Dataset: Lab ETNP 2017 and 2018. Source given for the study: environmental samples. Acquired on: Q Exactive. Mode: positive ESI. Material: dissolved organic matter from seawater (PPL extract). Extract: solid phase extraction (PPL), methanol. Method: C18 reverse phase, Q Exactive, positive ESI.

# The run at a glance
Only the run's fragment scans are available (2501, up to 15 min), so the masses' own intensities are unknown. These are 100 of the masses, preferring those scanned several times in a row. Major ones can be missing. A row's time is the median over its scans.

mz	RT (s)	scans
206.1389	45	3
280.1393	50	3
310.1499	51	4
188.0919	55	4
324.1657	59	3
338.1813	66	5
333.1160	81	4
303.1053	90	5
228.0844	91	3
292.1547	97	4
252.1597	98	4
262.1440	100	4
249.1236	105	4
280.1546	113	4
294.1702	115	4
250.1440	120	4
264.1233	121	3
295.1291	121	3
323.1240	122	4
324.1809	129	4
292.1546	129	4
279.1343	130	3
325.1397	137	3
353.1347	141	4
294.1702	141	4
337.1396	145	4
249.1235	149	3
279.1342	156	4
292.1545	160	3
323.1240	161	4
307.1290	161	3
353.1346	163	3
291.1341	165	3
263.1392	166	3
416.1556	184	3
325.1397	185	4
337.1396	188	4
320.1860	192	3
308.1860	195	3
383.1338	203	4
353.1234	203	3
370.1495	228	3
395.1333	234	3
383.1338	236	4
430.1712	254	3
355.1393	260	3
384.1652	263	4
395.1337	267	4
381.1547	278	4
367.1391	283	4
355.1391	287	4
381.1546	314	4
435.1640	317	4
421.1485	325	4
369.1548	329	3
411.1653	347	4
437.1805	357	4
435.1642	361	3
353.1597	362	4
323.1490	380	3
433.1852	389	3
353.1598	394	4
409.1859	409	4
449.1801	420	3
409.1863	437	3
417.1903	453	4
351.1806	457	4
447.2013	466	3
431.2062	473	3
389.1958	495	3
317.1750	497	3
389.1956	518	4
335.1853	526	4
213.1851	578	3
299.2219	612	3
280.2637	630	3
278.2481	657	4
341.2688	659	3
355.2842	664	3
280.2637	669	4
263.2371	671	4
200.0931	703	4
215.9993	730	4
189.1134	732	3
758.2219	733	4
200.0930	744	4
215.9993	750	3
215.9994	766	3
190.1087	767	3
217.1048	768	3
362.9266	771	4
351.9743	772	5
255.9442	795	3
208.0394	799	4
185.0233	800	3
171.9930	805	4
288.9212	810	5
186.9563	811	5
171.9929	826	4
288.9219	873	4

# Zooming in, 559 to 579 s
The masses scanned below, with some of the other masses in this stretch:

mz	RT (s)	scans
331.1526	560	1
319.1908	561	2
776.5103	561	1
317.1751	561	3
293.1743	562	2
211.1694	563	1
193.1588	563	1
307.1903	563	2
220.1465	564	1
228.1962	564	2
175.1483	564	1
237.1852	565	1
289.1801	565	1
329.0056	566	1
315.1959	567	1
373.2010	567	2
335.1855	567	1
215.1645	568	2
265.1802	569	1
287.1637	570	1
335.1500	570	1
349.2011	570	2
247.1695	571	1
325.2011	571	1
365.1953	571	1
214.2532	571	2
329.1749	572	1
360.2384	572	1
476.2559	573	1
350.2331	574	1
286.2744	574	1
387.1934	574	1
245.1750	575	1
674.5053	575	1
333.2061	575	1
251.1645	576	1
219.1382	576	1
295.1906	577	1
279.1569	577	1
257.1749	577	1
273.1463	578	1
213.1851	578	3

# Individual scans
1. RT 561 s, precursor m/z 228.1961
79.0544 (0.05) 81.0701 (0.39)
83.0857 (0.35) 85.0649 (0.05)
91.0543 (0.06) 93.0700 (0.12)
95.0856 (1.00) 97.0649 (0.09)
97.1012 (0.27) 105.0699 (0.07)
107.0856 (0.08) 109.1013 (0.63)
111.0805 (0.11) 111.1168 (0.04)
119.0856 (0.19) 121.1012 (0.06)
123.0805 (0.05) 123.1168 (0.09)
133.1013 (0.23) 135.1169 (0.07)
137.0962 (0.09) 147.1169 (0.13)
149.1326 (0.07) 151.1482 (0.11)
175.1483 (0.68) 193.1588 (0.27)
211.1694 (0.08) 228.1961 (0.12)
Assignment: Ion formula C13H26NO2+; adduct and structure open. Estimated probability 1.00. Class: Fatty Acyls.

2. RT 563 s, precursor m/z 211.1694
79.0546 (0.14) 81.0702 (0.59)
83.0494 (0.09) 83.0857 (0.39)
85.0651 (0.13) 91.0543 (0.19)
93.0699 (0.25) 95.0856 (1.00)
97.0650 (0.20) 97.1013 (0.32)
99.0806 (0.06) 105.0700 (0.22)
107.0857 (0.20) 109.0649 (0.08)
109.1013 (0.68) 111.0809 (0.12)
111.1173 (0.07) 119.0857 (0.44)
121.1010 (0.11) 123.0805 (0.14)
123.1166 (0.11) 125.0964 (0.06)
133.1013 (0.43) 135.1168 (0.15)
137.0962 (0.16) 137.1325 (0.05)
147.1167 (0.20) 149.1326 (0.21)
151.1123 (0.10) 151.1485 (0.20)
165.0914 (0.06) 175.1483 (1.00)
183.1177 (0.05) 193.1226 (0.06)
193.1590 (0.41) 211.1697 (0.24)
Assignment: Probably FA 13:1;O, C13H24O3, as [M+H-H2O]+. Estimated probability 0.72.

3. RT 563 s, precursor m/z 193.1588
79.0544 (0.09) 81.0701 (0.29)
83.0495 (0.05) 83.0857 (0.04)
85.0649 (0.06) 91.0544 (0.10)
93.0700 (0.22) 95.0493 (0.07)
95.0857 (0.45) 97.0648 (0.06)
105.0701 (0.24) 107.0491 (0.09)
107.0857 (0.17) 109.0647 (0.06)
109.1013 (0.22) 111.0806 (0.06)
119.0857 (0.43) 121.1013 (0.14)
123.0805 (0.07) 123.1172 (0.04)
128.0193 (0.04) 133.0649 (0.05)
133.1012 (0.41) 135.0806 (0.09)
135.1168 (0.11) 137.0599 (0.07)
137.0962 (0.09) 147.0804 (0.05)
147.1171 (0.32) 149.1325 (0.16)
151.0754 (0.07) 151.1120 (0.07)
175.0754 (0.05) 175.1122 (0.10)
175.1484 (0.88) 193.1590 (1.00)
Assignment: Appears at about the same time as scan 2, and together they fit one molecule, C13H24O3, as [M+H-H2O]+ there and [M+H-2H2O]+ here. That would make the ion C13H21O+.

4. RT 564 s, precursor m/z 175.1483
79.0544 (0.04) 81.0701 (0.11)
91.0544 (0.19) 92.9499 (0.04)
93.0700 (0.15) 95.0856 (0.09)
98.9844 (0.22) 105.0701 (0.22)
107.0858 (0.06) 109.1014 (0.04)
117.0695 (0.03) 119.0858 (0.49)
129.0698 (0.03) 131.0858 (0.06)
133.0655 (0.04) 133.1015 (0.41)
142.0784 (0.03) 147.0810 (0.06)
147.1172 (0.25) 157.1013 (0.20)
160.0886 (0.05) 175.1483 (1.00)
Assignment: Fragment formulas: 133.1015 C10H13+, 119.0858 C9H11+. Ion formula C13H19+; adduct and structure open. Possibly formed in the source. Estimated probability 0.98.

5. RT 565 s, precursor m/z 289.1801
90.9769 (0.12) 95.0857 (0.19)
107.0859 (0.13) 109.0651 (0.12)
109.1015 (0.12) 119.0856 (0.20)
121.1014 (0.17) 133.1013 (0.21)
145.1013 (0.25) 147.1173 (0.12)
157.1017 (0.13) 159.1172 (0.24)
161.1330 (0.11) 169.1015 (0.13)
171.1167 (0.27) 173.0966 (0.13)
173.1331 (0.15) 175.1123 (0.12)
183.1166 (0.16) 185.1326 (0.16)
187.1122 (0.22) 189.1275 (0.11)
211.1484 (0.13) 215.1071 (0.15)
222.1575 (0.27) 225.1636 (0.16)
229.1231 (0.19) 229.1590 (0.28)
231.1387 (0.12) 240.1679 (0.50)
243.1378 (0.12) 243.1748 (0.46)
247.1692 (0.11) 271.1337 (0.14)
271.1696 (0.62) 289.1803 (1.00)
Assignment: Assigned ions: 271.1696 C18H23O2+, 243.1748 C17H23O+, 229.1590 C16H21O+, 171.1167 C13H15+, 159.1172 C12H15+, 145.1013 C11H13+. Ion formula C18H25O3+; adduct and structure open. Estimated probability 0.99.

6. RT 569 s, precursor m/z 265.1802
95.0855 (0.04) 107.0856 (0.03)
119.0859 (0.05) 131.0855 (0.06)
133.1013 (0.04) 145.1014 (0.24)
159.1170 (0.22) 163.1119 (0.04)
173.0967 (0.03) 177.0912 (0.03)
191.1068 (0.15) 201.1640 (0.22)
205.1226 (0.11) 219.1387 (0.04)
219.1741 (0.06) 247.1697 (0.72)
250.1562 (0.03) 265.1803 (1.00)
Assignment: Assigned product ions: 247.1697 C16H23O2+, 201.1640 C15H21+, 159.1170 C12H15+, 145.1014 C11H13+. Likely formula C16H24O3 ([M+H]+, ion C16H25O3+). Estimated probability 0.90.

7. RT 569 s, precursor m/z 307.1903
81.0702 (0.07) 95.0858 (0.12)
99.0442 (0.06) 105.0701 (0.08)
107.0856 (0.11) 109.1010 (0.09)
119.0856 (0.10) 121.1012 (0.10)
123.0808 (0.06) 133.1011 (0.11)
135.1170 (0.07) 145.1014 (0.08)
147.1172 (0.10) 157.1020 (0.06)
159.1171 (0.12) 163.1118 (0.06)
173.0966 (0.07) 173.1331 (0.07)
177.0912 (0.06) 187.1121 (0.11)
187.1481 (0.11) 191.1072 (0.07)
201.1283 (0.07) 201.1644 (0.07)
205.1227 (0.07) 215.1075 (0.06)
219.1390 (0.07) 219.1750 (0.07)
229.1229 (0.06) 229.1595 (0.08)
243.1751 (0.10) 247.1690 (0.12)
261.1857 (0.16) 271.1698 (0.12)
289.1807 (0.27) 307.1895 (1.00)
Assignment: Assigned ions: 289.1807 C18H25O3+, 261.1857 C17H25O2+. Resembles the [M+H]+ spectrum of parthenolide (C=C1C(=O)OC2C1CCC(C)=CCCC1(C)OC21, m/z 249.1485); the precursor differs by +C3H6O. Ion C18H27O4+, neutral C18H26O4. The scaffold is a hypothesis.

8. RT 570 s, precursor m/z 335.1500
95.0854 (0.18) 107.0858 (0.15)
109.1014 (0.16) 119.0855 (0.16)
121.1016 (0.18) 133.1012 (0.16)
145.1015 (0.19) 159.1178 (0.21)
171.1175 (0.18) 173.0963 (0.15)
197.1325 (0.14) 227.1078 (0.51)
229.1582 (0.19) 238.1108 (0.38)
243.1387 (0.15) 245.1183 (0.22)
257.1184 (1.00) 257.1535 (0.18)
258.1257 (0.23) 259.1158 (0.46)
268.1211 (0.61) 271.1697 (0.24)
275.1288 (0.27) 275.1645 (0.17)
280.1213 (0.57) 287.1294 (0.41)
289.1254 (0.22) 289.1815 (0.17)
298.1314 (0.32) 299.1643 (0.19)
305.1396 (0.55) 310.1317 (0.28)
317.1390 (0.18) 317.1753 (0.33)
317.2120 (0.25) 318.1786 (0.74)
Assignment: Fragment formulas: 305.1396 C17H21O5+, 257.1184 C16H17O3+, 227.1078 C15H15O2+. Best ion formula, uncertain: C18H23O6+. Estimated probability 0.53.

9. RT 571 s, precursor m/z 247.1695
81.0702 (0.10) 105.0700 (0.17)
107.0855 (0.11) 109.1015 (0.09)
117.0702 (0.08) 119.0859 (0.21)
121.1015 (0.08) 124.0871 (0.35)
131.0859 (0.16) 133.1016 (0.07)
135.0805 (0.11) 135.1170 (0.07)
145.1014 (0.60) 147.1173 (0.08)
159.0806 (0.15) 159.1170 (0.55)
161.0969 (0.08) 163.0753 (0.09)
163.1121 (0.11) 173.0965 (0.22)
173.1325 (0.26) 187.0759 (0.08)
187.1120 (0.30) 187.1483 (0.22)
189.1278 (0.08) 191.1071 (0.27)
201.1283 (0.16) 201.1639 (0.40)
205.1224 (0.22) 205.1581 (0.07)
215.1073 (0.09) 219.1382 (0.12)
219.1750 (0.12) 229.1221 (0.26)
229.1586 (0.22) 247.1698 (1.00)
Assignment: Comes out with scan 6, and the two masses fit one molecule, C16H24O3, as [M+H]+ there and [M+H-H2O]+ here. So this ion is probably C16H23O2+.

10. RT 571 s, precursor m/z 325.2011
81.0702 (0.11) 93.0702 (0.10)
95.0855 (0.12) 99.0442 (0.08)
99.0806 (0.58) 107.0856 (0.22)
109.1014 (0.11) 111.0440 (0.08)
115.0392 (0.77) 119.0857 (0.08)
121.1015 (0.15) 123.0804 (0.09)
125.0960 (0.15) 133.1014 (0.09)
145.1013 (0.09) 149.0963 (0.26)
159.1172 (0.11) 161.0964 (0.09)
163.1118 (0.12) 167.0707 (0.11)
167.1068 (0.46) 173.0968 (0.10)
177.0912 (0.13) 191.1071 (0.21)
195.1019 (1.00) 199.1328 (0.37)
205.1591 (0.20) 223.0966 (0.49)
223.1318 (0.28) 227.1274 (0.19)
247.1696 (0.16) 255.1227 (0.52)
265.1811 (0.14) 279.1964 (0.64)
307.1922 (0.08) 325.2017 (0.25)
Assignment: Ion formula C18H29O5+; adduct and structure open. Estimated probability 1.00.

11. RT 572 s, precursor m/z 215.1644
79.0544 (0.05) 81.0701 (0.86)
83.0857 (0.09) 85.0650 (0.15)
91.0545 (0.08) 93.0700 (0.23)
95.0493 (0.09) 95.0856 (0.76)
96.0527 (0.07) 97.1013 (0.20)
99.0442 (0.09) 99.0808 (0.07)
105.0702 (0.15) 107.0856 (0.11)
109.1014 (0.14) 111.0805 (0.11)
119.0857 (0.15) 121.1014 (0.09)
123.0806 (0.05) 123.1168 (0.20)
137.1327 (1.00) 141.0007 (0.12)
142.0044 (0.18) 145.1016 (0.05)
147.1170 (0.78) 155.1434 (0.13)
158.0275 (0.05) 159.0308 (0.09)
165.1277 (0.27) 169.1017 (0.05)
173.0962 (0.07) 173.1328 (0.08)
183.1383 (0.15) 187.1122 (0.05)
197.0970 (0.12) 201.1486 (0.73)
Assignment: Peaks explained: 137.1327 C10H17+, 81.0701 C6H9+. Likely formula C12H22O3 ([M+H]+, ion C12H23O3+). Estimated probability 0.94.

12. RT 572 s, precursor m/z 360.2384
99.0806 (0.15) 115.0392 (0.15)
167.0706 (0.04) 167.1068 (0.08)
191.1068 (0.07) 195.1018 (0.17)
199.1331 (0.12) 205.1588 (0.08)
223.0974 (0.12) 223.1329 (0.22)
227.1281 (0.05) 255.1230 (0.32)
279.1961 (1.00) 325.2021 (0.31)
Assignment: Fragments: 325.2021 C18H29O5+, 279.1961 C17H27O3+, 195.1018 C11H15O3+. Likely formula C18H30O6 ([M+NH4]+, ion C18H34NO6+). Estimated probability 0.99.

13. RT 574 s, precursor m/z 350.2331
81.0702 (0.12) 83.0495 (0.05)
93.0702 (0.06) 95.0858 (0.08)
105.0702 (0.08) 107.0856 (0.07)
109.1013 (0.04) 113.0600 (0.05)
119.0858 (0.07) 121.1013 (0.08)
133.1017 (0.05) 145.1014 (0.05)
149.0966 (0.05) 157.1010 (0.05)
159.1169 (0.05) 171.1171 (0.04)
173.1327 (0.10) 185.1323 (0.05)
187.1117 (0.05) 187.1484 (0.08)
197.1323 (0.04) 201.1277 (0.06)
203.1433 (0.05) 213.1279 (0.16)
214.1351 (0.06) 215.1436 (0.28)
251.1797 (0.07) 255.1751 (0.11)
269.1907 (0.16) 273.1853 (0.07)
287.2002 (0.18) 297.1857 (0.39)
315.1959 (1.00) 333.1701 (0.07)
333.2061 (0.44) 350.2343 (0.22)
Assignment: Likely formula C20H28O4 ([M+NH4]+, ion C20H32NO4+). Estimated probability 0.99.

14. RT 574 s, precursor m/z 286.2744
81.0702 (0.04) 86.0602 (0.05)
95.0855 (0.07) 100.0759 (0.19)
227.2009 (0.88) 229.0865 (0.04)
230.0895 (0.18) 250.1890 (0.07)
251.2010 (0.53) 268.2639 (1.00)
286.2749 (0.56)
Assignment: Fragment formulas: 268.2639 C17H34NO+, 227.2009 C14H27O2+, 100.0759 C5H10NO+, 95.0855 C7H11+. Ion formula C17H36NO2+; adduct and structure open. Estimated probability 1.00.

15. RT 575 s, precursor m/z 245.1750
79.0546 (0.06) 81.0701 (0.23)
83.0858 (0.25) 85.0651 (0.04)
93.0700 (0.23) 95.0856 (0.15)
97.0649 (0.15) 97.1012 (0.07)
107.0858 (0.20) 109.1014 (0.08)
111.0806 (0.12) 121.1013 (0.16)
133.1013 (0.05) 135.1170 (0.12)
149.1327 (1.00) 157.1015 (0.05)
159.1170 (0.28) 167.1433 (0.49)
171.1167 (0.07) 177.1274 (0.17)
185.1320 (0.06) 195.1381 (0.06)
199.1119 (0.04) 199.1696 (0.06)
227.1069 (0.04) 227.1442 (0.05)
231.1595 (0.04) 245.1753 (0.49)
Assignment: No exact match. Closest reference: Dodecanedioic acid, O=C(O)CCCCCCCCCCC(=O)O ([M+H]+ 231.1591), shifted by +14.0157 (+CH2). So [M+H]+ of C13H24O4. Reads as one more CH2 (methylated form or homolog). The link is tentative.

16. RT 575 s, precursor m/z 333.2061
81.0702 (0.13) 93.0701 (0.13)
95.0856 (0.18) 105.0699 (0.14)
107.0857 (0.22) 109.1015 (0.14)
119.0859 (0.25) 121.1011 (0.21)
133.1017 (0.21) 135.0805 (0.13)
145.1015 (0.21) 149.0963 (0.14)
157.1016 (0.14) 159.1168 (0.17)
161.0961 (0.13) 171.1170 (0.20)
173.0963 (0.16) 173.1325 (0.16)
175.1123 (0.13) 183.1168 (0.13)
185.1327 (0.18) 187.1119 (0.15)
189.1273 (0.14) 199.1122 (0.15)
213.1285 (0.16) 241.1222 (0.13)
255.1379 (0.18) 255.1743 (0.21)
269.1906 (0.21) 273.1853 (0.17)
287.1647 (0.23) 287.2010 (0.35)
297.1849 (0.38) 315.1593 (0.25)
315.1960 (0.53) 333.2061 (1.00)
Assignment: Elutes with scan 13, and the two masses fit one molecule, C20H28O4, as [M+NH4]+ there and [M+H]+ here. The ion is then C20H29O4+.

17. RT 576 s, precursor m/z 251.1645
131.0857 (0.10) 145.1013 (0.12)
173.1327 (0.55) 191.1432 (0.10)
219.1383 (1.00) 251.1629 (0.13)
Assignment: Assigned ions: 219.1383 C14H19O2+, 173.1327 C13H17+. Likely formula C15H22O3 ([M+H]+, ion C15H23O3+). Estimated probability 0.96.
Candidates for C15H22O3 [M+H]+, with the chance of each:
C=C1C2CCC(C)(C)C1CCC(=O)C2C(=O)OC: 6%
3-(2-adamantyl)-2-(methoxymethyl)prop-2-enoic acid, COCC(=CC1C2CC3CC(C2)CC1C3)C(=O)O: 4%
something else: 90%

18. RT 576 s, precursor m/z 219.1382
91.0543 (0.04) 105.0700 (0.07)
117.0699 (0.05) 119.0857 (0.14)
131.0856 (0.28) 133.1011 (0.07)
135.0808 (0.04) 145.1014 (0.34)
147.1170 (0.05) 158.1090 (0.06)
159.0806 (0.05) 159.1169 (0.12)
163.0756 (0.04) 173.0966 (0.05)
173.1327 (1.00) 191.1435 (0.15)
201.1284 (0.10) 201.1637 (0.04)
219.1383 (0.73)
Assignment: Ion formula C14H19O2+; adduct and structure open. Estimated probability 1.00.

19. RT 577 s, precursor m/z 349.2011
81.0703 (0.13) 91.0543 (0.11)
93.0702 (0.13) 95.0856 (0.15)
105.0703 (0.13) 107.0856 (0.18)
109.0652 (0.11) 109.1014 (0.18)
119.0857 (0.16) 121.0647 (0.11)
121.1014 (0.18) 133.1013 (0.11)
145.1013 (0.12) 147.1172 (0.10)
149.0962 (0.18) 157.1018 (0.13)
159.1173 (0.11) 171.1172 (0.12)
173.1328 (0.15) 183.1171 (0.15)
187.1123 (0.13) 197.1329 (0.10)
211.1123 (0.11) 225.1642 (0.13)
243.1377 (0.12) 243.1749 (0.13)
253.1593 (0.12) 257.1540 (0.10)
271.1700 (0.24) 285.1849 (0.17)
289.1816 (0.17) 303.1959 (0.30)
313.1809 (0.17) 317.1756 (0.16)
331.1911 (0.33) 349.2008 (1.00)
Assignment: Fragments: 331.1911 C20H27O4+, 303.1959 C19H27O3+, 271.1700 C18H23O2+, 149.0962 C10H13O+, 109.1014 C8H13+, 107.0856 C8H11+. Ion formula C20H29O5+; adduct and structure open. Estimated probability 1.00.

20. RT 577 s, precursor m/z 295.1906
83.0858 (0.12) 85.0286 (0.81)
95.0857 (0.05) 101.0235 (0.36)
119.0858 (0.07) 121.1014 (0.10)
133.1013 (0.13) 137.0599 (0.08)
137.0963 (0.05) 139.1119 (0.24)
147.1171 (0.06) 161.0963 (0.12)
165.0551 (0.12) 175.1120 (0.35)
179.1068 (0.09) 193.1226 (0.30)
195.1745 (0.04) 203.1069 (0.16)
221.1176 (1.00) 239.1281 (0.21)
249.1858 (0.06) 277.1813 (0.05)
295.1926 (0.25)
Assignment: Fragment formulas: 221.1176 C13H17O3+, 175.1120 C12H15O+, 101.0235 C4H5O3+, 85.0286 C4H5O2+. Likely formula C17H26O4 ([M+H]+, ion C17H27O4+). Estimated probability 0.87.

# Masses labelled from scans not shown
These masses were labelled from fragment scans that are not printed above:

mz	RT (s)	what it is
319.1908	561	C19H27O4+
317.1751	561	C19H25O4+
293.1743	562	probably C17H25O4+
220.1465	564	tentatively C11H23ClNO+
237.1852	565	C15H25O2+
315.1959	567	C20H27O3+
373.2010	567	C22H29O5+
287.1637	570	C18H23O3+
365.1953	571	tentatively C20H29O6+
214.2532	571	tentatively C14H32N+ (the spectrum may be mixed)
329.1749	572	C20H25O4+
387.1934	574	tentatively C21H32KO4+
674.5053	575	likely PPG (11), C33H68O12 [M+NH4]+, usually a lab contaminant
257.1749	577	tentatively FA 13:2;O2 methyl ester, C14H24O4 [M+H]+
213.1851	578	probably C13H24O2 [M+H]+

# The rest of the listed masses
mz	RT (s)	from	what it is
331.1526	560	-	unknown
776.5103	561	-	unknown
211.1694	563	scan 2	likely FA 13:1;O, C13H24O3 [M+H-H2O]+
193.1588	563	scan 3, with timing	probably [M+H-2H2O]+ of the molecule that gives 211.1694 (likely FA 13:1;O)
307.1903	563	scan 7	probably C18H26O4 [M+H]+
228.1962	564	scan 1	C13H26NO2+
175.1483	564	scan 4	C13H19+
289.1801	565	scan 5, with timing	probably [M+H-H2O]+ of the molecule that gives 307.1903 (C18H26O4)
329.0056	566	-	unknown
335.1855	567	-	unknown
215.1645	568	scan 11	probably C12H22O3 [M+H]+
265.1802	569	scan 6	probably C16H24O3 [M+H]+
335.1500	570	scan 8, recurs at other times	tentatively C18H23O6+ (perhaps background, or a peak's tail)
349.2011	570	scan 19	C20H29O5+
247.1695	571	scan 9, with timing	probably [M+H-H2O]+ of the molecule that gives 265.1802 (C16H24O3)
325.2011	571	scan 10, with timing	probably [M+H-H2O]+ of the molecule that gives 360.2384 (C18H30O6)
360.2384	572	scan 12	probably C18H30O6 [M+NH4]+
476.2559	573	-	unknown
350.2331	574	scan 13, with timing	probably [M+NH4]+ of the molecule that gives 333.2061 (C20H28O4)
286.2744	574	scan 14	C17H36NO2+
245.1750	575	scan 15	probably C13H24O4 [M+H]+
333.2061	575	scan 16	probably C20H28O4 [M+H]+
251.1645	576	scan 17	probably C15H22O3 [M+H]+
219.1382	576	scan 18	C14H19O2+
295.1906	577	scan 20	probably C17H26O4 [M+H]+
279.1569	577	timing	probably [M+Na]+ of the molecule that gives 257.1749 (tentatively FA 13:2;O2 methyl ester)
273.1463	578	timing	probably [M+Na]+ of the molecule that gives 251.1645 (C15H22O3)

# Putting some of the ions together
- At 563 s, 2 masses probably come from one molecule, likely FA 13:1;O (C13H24O3): 211.1694 [M+H-H2O]+ and 193.1588 [M+H-2H2O]+.
- At 563 s, 2 masses probably come from one molecule, C18H26O4: 307.1903 [M+H]+ and 289.1801 [M+H-H2O]+.
- At 569 s, 2 masses probably come from one molecule, C16H24O3: 265.1802 [M+H]+ and 247.1695 [M+H-H2O]+.
- At 572 s, 2 masses probably come from one molecule, C18H30O6: 360.2384 [M+NH4]+ and 325.2011 [M+H-H2O]+.
- At 575 s, 2 masses probably come from one molecule, C20H28O4: 333.2061 [M+H]+ and 350.2331 [M+NH4]+.
- At 576 s, 2 masses probably come from one molecule, C15H22O3: 251.1645 [M+H]+ and 273.1463 [M+Na]+.
- At 577 s, 2 masses probably come from one molecule, tentatively FA 13:2;O2 methyl ester (C14H24O4): 257.1749 [M+H]+ and 279.1569 [M+Na]+.